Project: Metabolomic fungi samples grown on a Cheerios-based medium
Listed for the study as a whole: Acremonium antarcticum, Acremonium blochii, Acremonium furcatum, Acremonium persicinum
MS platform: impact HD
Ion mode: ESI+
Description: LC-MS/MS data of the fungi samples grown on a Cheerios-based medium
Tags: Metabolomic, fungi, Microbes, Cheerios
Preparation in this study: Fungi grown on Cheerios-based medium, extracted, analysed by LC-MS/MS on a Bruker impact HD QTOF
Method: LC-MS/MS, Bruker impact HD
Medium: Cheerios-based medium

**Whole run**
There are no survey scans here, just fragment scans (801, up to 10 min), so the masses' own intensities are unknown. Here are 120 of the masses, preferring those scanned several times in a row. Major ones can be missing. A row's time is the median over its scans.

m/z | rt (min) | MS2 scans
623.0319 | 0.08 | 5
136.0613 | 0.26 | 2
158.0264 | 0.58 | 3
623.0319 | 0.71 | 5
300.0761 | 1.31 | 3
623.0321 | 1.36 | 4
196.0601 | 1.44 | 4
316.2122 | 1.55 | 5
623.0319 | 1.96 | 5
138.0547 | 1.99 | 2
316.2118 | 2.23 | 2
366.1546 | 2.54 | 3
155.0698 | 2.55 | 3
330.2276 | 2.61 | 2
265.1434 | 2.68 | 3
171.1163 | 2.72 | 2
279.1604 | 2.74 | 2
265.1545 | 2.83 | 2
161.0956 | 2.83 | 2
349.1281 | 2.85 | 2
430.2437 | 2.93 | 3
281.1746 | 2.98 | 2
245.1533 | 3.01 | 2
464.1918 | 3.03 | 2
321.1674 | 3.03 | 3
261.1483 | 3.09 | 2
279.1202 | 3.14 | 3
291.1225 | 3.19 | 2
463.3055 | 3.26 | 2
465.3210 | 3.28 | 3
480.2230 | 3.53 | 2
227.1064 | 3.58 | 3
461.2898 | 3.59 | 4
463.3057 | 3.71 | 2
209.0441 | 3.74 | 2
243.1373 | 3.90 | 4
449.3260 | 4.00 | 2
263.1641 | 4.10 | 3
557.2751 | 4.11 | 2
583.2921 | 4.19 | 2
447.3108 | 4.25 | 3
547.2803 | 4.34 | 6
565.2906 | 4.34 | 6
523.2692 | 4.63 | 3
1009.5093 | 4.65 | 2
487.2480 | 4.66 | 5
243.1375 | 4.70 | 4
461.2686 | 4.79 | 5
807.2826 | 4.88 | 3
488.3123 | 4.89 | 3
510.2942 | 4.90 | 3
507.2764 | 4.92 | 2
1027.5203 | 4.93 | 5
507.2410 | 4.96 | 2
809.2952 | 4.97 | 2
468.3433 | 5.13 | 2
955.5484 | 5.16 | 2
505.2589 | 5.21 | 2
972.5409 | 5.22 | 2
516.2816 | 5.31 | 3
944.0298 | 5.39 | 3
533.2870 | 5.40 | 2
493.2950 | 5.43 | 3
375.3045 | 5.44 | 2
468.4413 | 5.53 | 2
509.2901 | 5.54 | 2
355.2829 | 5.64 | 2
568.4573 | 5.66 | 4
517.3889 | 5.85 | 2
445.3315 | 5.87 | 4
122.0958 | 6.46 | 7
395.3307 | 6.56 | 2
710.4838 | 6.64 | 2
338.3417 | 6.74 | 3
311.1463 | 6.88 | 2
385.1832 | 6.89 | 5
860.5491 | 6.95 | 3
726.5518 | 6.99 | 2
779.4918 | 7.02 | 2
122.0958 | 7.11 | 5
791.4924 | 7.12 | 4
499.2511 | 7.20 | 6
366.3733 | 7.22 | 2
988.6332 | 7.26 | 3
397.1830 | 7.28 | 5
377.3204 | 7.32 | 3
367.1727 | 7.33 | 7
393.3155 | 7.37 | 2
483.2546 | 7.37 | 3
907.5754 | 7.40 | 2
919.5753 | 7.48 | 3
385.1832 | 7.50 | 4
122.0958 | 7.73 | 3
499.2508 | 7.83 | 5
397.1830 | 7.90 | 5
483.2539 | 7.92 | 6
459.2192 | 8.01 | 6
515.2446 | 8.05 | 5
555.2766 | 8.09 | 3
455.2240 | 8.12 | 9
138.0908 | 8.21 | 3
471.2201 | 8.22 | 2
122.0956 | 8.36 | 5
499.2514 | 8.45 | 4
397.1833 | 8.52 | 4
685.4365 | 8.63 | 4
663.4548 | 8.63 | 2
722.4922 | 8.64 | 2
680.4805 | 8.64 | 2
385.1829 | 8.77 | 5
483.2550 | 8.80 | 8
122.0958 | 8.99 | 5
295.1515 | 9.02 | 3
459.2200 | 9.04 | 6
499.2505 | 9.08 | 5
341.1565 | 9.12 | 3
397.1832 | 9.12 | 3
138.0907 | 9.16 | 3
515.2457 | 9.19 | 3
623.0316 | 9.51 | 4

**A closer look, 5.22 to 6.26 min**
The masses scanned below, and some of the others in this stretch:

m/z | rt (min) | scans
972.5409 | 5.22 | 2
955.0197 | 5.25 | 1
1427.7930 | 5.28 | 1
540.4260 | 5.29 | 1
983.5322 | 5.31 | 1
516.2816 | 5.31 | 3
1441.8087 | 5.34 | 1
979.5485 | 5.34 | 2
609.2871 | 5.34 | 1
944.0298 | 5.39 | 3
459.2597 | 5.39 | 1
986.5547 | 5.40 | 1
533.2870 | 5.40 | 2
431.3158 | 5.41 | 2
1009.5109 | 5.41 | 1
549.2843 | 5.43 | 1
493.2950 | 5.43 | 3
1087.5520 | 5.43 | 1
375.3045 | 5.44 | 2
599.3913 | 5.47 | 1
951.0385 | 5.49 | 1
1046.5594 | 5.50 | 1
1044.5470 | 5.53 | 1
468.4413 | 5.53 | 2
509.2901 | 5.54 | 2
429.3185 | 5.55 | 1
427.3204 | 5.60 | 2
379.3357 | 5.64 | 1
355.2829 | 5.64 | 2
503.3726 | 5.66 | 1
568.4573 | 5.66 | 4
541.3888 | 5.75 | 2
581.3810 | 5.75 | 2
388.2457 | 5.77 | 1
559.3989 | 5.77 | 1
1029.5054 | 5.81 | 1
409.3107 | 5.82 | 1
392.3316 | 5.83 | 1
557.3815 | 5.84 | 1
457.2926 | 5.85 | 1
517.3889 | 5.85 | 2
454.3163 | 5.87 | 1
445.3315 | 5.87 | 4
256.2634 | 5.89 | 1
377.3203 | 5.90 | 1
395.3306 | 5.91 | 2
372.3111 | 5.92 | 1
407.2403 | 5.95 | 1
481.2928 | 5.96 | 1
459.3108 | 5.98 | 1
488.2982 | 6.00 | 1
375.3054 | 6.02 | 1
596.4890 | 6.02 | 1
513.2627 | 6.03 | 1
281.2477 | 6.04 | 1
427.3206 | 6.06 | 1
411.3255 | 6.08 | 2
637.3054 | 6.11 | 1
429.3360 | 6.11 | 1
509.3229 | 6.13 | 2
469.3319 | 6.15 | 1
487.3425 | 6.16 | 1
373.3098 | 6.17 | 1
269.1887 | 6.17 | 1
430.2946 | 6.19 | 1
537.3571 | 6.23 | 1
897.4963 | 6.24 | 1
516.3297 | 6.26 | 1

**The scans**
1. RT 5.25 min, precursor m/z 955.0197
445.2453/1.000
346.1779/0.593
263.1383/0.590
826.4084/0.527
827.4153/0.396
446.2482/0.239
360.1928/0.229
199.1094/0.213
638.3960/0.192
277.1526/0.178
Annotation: No confident formula. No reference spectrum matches.

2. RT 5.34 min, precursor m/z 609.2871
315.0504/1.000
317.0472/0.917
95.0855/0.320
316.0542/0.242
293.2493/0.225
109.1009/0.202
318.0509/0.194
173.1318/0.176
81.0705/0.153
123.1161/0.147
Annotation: Fragments with one fitting formula: 109.1009 C8H13+, 95.0855 C7H11+, 81.0705 C6H9+. No confident formula. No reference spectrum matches.

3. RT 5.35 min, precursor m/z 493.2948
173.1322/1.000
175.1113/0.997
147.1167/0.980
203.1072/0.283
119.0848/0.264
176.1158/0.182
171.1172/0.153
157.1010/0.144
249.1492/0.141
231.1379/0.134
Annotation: Fragments with one fitting formula: 171.1172 C13H15+, 157.1010 C12H13+, 147.1167 C11H15+. No confident formula. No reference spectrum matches.

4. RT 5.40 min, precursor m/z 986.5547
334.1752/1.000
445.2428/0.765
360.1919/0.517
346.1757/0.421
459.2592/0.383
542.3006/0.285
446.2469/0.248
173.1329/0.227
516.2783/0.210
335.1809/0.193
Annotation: No confident formula. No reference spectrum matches.

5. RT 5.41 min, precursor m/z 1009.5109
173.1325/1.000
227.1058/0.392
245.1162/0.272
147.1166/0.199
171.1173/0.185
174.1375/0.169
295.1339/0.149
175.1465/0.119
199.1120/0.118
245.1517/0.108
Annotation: Fragments with one fitting formula: 171.1173 C13H15+, 147.1166 C11H15+. No confident formula. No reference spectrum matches.

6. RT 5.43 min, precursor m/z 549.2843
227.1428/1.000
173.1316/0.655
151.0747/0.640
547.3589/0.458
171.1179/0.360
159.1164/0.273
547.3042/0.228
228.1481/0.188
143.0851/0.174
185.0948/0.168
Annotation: Fragments with one fitting formula: 159.1164 C12H15+, 143.0851 C11H11+. No confident formula. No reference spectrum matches.

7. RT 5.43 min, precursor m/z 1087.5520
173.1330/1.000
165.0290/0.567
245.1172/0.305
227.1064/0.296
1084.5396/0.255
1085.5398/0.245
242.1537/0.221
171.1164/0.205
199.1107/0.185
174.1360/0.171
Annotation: Fragments with one fitting formula: 171.1164 C13H15+. No confident formula. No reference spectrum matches.

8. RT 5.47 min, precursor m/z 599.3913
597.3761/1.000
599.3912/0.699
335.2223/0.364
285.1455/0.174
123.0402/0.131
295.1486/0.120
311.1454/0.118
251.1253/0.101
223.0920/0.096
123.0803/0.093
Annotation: Formula candidates: C34H56NaO7+ 0.13; C31H55N2O9+ 0.10. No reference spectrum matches.

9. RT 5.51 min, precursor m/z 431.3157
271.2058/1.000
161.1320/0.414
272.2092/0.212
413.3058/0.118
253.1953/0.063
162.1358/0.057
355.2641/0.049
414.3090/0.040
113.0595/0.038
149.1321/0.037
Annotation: Ion formula C27H43O4+; adduct and structure open.
Annotated peaks:
- 413.3058 C27H41O3+ (H2O lost)
- 355.2641 C24H35O2+ (C3H8O2 lost)
- 271.2058 C19H27O+
- 253.1953 C19H25+
- 161.1320 C12H17+

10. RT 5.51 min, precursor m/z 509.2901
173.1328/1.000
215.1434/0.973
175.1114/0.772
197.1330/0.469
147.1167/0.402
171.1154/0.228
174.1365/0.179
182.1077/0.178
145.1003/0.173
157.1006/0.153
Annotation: Fragments with one fitting formula: 157.1006 C12H13+, 147.1167 C11H15+. No confident formula. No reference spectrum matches.

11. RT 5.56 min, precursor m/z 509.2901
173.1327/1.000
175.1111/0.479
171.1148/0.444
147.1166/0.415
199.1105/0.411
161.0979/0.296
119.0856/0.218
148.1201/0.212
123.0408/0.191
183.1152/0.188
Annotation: Ion formula probably C31H41O6+.
Annotated peaks:
- 199.1105 C14H15O+
- 183.1152 C14H15+
- 175.1111 C12H15O+
- 147.1166 C11H15+
- 119.0856 C9H11+

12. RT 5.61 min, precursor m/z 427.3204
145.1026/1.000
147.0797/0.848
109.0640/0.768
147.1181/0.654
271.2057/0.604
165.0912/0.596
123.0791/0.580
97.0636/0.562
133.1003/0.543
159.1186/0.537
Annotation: Ion formula probably C28H43O3+.
Annotated peaks:
- 271.2057 C19H27O+
- 165.0912 C10H13O2+
- 147.0797 C10H11O+
- 133.1003 C10H13+
- 109.0640 C7H9O+
- 97.0636 C6H9O+

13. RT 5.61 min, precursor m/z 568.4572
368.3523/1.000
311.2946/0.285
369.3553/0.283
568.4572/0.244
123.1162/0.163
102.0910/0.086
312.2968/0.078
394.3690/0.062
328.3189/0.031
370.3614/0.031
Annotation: C33H62NO6+; most likely C33H61NO6 as [M+H]+. No structure assigned.
Annotated peaks:
- 568.4572 precursor
- 394.3690 C25H48NO2+
- 368.3523 C23H46NO2+
- 311.2946 C20H39O2+
- 123.1162 C9H15+
- 102.0910 C5H12NO+
Chance of each structure for C33H61NO6 [M+H]+:
- CCCCCCCCCCCCCCCCCC(=O)OCCN1C(C)(C)CC(OC(=O)CCC(=O)O)CC1(C)C (in silico): 21%
- something else: 79%

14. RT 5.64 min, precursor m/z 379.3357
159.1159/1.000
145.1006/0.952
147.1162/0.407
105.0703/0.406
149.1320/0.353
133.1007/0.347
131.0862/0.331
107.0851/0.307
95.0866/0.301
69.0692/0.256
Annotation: Ion formula C28H43+; adduct and structure open.
Annotated peaks:
- 159.1159 C12H15+
- 149.1320 C11H17+
- 147.1162 C11H15+
- 145.1006 C11H13+
- 133.1007 C10H13+
- 131.0862 C10H11+
- 107.0851 C8H11+
- 105.0703 C8H9+
- 95.0866 C7H11+
- 69.0692 C5H9+

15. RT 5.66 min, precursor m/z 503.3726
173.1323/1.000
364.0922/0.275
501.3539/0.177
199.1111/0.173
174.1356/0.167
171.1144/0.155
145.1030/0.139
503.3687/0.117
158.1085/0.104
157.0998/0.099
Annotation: Ion formula probably C31H51O5+.
Annotated peaks:
- 503.3687 precursor
- 199.1111 C14H15O+
- 157.0998 C12H13+

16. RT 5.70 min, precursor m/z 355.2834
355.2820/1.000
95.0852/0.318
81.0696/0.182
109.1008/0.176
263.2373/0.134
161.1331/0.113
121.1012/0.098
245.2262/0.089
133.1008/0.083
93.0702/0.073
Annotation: C21H39O4+; most likely C21H38O4 as [M+H]+. No structure assigned.
Annotated peaks:
- 355.2820 precursor
- 263.2373 C18H31O+ (C3H8O3 lost)
- 245.2262 C18H29+
- 161.1331 C12H17+
- 133.1008 C10H13+
- 121.1012 C9H13+
- 109.1008 C8H13+
- 95.0852 C7H11+
- 93.0702 C7H9+
- 81.0696 C6H9+

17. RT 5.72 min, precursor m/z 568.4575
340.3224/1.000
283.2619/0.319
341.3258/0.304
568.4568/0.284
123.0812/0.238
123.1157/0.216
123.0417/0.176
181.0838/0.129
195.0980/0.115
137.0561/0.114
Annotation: Ion formula probably C33H62NO6+.
Annotated peaks:
- 568.4568 precursor
- 340.3224 C21H42NO2+
- 283.2619 C18H35O2+
- 123.1157 C9H15+

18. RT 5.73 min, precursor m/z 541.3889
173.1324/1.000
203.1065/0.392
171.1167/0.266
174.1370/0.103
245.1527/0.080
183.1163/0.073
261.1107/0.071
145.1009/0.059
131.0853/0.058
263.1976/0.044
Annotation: Fragments with one fitting formula: 171.1167 C13H15+, 145.1009 C11H13+, 131.0853 C10H11+. No confident formula. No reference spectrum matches.

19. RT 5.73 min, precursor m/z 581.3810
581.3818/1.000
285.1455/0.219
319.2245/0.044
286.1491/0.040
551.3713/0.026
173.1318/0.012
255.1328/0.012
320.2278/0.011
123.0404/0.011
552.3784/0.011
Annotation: Losses from the precursor: CH2O to 551.3713. Formula candidates: C31H53N2O8+ 0.12. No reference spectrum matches.

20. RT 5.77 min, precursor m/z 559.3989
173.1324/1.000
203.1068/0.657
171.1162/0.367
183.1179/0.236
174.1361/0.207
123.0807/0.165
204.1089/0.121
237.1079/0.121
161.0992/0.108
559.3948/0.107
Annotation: Ion formula probably C34H55O6+.
Annotated peaks:
- 559.3948 precursor
- 203.1068 C13H15O2+
- 183.1179 C14H15+
- 171.1162 C13H15+

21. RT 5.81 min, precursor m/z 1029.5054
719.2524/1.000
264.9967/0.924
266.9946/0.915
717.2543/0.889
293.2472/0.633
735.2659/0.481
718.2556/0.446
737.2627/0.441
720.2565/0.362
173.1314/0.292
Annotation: No confident formula. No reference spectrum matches.

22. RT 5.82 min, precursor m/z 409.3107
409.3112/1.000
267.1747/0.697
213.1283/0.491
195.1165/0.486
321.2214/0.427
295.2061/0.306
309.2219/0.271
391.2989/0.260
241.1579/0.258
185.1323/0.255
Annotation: Ion formula C28H41O2+; adduct and structure open.
Annotated peaks:
- 409.3112 precursor
- 391.2989 C28H39O+ (H2O lost)
- 321.2214 C23H29O+ (C5H12O lost)
- 309.2219 C22H29O+
- 295.2061 C21H27O+
- 267.1747 C19H23O+
- 241.1579 C17H21O+
- 213.1283 C15H17O+
- 195.1165 C15H15+
- 185.1323 C14H17+

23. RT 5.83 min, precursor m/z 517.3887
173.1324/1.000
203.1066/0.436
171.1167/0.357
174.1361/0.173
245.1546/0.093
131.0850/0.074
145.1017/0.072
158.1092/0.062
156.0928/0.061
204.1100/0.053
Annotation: Fragments with one fitting formula: 171.1167 C13H15+, 145.1017 C11H13+, 131.0850 C10H11+. No confident formula. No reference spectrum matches.

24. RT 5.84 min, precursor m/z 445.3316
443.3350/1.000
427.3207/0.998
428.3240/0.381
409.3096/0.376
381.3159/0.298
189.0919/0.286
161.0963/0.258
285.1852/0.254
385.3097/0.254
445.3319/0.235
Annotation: C28H45O4+; most likely C28H44O4 as [M+H]+. No structure assigned.
Annotated peaks:
- 445.3319 precursor
- 427.3207 C28H43O3+ (H2O lost)
- 409.3096 C28H41O2+ (2 H2O lost)
- 385.3097 C26H41O2+ (C2H4O2 lost)
- 381.3159 C27H41O+ (CH2O2 + H2O lost)
- 285.1852 C19H25O2+
- 189.0919 C12H13O2+
- 161.0963 C11H13O+
Chance of each structure for C28H44O4 [M+H]+:
- 3beta,5alpha,9alpha-trihydroxyergosta-7,22-dien-6-one, CC(C)C(C)C=CC(C)C1CCC2C3=CC(=O)C4(O)CC(O)CCC4(C)C3(O)CCC21C: 11%
- 5,9-Epidioxy-3-hydroxyergost-7-en-6-one, CC(C)C(C)CCC(C)C1CCC2C3=CC(=O)C45CC(O)CCC4(C)C3(CCC21C)OO5: 4%
- CC(C)C(C)C=CC(C)C1CCC2C1(C)CCC1C23OOC2(C=C3O)CC(O)CCC12C: 3%
- something else: 82%

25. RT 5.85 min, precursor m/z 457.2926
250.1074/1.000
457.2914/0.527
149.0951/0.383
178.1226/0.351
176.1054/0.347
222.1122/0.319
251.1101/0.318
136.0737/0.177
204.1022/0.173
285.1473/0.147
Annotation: No confident formula. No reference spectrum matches.

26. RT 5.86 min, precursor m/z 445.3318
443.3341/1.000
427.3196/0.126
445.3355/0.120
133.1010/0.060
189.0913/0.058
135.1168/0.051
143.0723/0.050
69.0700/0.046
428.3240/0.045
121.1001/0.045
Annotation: C28H45O4+; most likely C28H44O4 as [M+H]+. No structure assigned. Much of the strong signal is not assigned to this ion.

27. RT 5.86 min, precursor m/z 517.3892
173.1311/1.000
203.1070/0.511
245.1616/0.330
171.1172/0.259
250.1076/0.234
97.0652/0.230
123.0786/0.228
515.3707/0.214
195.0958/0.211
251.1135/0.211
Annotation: Fragments with one fitting formula: 171.1172 C13H15+. No confident formula. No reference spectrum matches.

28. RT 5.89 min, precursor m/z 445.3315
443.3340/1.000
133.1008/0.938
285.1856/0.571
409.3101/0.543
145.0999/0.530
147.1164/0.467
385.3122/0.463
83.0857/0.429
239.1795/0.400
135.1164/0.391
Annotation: C28H45O4+; most likely C28H44O4 as [M+H]+. No structure assigned.
Annotated peaks:
- 409.3101 C28H41O2+ (2 H2O lost)
- 385.3122 C26H41O2+ (C2H4O2 lost)
- 285.1856 C19H25O2+
- 239.1795 C18H23+
- 147.1164 C11H15+
- 145.0999 C11H13+
- 135.1164 C10H15+
- 133.1008 C10H13+
- 83.0857 C6H11+

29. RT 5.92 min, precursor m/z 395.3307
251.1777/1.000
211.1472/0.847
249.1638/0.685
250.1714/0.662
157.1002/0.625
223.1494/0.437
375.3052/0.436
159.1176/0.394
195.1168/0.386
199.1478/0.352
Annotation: Ion formula probably C28H43O+. This ion alone may not settle the call.
Annotated peaks:
- 251.1777 C19H23+
- 223.1494 C17H19+
- 211.1472 C16H19+
- 199.1478 C15H19+
- 195.1168 C15H15+
- 159.1176 C12H15+
- 157.1002 C12H13+

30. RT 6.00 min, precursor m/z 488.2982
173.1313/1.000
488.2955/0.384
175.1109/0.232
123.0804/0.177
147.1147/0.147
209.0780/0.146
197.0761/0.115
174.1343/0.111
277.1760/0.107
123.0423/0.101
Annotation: Ion formula probably C26H43NNaO6+. A better scan would help confirm this.
Annotated peaks:
- 488.2955 precursor
- 277.1760 C15H26NaO3+
- 209.0780 C9H14NaO4+
- 175.1109 C12H15O+

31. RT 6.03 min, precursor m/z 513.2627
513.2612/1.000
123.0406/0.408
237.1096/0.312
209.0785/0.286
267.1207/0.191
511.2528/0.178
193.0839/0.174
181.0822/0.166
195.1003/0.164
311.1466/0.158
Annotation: Formula candidates: C24H42NaO10+ 0.08. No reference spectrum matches.

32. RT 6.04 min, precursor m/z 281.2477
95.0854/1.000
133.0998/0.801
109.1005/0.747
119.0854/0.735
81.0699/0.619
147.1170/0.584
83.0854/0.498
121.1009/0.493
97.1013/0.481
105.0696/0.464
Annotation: Ion formula C18H33O2+; adduct and structure open.
Annotated peaks:
- 147.1170 C11H15+
- 133.0998 C10H13+
- 121.1009 C9H13+
- 119.0854 C9H11+
- 109.1005 C8H13+
- 105.0696 C8H9+
- 97.1013 C7H13+
- 95.0854 C7H11+
- 83.0854 C6H11+
- 81.0699 C6H9+

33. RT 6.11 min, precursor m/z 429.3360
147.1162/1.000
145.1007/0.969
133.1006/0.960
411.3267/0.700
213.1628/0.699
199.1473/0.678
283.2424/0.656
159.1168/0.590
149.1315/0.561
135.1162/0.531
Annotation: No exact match. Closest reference: 1beta,3alpha,7alpha-Trihydroxy-5beta-cholan-24-oic Acid, CC(CCC(=O)O)C1CCC2C3C(O)CC4CC(O)CC(O)C4(C)C3CCC12C ([M+H-2H2O]+ 373.2737), shifted by +56.0626 (+C4H8). Ion formula C28H45O3+. The link is tentative.
Annotated peaks:
- 411.3267 C28H43O2+ (H2O lost)
- 283.2424 C21H31+
- 213.1628 C16H21+
- 199.1473 C15H19+
- 159.1168 C12H15+
- 149.1315 C11H17+
- 147.1162 C11H15+
- 145.1007 C11H13+
- 135.1162 C10H15+
- 133.1006 C10H13+

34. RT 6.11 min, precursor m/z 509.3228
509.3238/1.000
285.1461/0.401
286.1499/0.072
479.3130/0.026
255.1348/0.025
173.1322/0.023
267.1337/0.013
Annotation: Ion formula probably C30H46NaO5+. This ion alone may not settle the call.
Annotated peaks:
- 509.3238 precursor
- 479.3130 C29H44NaO4+ (CH2O lost)
- 255.1348 C15H20NaO2+

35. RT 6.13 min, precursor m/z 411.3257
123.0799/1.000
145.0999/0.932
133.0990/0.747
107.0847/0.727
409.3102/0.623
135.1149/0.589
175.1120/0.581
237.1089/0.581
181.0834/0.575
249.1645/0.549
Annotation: Ion formula probably C28H43O2+.

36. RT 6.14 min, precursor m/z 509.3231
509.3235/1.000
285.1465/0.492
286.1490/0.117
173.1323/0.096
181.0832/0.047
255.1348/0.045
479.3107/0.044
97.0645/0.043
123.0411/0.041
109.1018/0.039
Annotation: Ion formula probably C30H46NaO5+. This ion alone may not settle the call.
Annotated peaks:
- 509.3235 precursor
- 479.3107 C29H44NaO4+ (CH2O lost)
- 255.1348 C15H20NaO2+
- 181.0832 C8H14NaO3+
- 109.1018 C8H13+
- 97.0645 C6H9O+

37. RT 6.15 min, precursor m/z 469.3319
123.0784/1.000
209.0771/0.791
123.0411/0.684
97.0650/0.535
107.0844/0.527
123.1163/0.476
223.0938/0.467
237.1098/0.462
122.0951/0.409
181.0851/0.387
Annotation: Ion formula probably C30H45O4+. This ion alone may not settle the call. Much of the strong signal is not assigned to this ion.

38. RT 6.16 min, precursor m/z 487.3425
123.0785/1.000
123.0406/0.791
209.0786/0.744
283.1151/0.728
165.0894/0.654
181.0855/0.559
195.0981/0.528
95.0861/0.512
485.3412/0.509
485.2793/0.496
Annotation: Ion formula C30H47O5+; adduct and structure open.

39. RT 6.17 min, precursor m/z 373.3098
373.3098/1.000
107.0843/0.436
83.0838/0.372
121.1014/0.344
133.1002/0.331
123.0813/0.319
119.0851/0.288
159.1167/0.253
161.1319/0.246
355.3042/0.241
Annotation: Ion formula probably C25H41O2+.
Annotated peaks:
- 373.3098 precursor
- 161.1319 C12H17+
- 159.1167 C12H15+
- 133.1002 C10H13+
- 121.1014 C9H13+
- 119.0851 C9H11+
- 107.0843 C8H11+

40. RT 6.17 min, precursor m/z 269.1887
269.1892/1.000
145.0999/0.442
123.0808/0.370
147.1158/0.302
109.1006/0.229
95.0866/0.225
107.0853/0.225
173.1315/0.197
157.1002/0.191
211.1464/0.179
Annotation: Ion formula probably C19H25O+. Possibly formed in the source.
Annotated peaks:
- 269.1892 precursor
- 211.1464 C16H19+ (C3H6O lost)
- 157.1002 C12H13+
- 147.1158 C11H15+
- 145.0999 C11H13+
- 109.1006 C8H13+
- 107.0853 C8H11+
- 95.0866 C7H11+

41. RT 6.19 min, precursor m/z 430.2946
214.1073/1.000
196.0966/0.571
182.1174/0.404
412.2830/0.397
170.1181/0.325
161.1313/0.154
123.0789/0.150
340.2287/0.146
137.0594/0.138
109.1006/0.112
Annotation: [M+H]+ of C26H39NO4; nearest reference CCC(C)c1c(O)c(C(=O)C2C3C(C)CC(C)CC3C=CC2C2(C)OC2C)c(O)n1C, or a close isomer.
Annotated peaks:
- 412.2830 C26H38NO3+ (H2O lost)
- 340.2287 C22H30NO2+ (C4H10O2 lost)
- 214.1073 C10H16NO4+
- 196.0966 C10H14NO3+
- 182.1174 C10H16NO2+
- 170.1181 C9H16NO2+
- 161.1313 C12H17+

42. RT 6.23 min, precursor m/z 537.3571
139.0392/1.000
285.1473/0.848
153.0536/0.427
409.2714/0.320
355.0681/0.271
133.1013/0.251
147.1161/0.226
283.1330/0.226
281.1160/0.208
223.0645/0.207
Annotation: Fragments with one fitting formula: 147.1161 C11H15+, 133.1013 C10H13+. No confident formula. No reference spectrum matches.

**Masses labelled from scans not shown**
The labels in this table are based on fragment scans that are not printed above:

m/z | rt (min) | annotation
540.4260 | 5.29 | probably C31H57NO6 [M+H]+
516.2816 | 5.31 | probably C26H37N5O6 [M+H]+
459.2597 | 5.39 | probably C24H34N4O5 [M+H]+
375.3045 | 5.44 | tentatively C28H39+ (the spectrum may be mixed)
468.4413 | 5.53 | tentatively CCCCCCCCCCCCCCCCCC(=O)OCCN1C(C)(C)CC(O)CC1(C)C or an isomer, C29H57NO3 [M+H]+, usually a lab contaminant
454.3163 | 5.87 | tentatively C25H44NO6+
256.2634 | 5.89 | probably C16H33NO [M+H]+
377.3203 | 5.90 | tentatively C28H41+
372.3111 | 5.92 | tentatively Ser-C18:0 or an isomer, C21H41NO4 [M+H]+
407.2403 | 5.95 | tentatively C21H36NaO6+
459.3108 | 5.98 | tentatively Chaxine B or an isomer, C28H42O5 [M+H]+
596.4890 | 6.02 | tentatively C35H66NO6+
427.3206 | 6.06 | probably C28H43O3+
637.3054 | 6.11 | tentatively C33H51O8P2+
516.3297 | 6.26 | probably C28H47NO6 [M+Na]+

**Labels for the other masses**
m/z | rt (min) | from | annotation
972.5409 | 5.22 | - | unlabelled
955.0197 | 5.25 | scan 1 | unlabelled
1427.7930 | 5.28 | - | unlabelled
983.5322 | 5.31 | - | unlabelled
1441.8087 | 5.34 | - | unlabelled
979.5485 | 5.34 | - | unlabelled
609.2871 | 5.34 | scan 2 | unlabelled
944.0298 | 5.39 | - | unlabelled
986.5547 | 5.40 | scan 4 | unlabelled
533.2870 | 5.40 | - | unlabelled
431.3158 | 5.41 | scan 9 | C27H43O4+
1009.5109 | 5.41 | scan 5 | unlabelled
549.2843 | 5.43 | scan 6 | unlabelled
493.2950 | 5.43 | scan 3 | unlabelled
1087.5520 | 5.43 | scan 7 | unlabelled
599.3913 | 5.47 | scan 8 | unlabelled
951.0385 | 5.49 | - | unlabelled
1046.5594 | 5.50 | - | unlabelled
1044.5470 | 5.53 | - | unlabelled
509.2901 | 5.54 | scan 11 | tentatively C31H41O6+
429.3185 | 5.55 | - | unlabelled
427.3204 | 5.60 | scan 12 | tentatively C28H43O3+
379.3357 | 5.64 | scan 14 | C28H43+
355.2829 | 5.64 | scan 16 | probably C21H38O4 [M+H]+
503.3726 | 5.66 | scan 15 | tentatively C31H51O5+
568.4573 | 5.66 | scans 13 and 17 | probably C33H61NO6 [M+H]+
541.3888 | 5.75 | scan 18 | unlabelled
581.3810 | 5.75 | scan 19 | unlabelled
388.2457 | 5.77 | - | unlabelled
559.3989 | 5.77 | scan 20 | tentatively C34H55O6+
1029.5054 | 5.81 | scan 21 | unlabelled
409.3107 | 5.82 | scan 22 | C28H41O2+
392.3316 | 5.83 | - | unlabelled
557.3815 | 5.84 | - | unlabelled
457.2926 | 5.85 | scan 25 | unlabelled
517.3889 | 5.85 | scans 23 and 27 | unlabelled
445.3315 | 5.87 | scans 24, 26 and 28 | probably C28H44O4 [M+H]+
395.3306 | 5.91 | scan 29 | tentatively C28H43O+
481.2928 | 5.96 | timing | probably [M+Na]+ of the molecule that gives 459.3108 (tentatively Chaxine B or an isomer)
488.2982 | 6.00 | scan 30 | tentatively C26H43NNaO6+
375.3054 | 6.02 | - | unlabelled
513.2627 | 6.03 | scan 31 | unlabelled
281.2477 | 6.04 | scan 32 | C18H33O2+
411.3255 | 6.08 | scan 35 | tentatively C28H43O2+
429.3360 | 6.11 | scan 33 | C28H45O3+
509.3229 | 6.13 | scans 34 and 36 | tentatively C30H46NaO5+
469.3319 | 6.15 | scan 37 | tentatively C30H45O4+ (the spectrum may be mixed)
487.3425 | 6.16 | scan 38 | probably C30H47O5+
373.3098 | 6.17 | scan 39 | tentatively C25H41O2+
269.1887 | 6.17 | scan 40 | tentatively C19H25O+
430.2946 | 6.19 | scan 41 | tentatively CCC(C)c1c(O)c(C(=O)C2C3C(C)CC(C)CC3C=CC2C2(C)OC2C)c(O)n1C or an isomer, C26H39NO4 [M+H]+
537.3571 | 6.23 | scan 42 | unlabelled
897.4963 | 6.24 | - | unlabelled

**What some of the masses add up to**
- At 5.98 min, 2 masses probably come from one molecule, tentatively Chaxine B or an isomer (C28H42O5): 459.3108 [M+H]+ and 481.2928 [M+Na]+.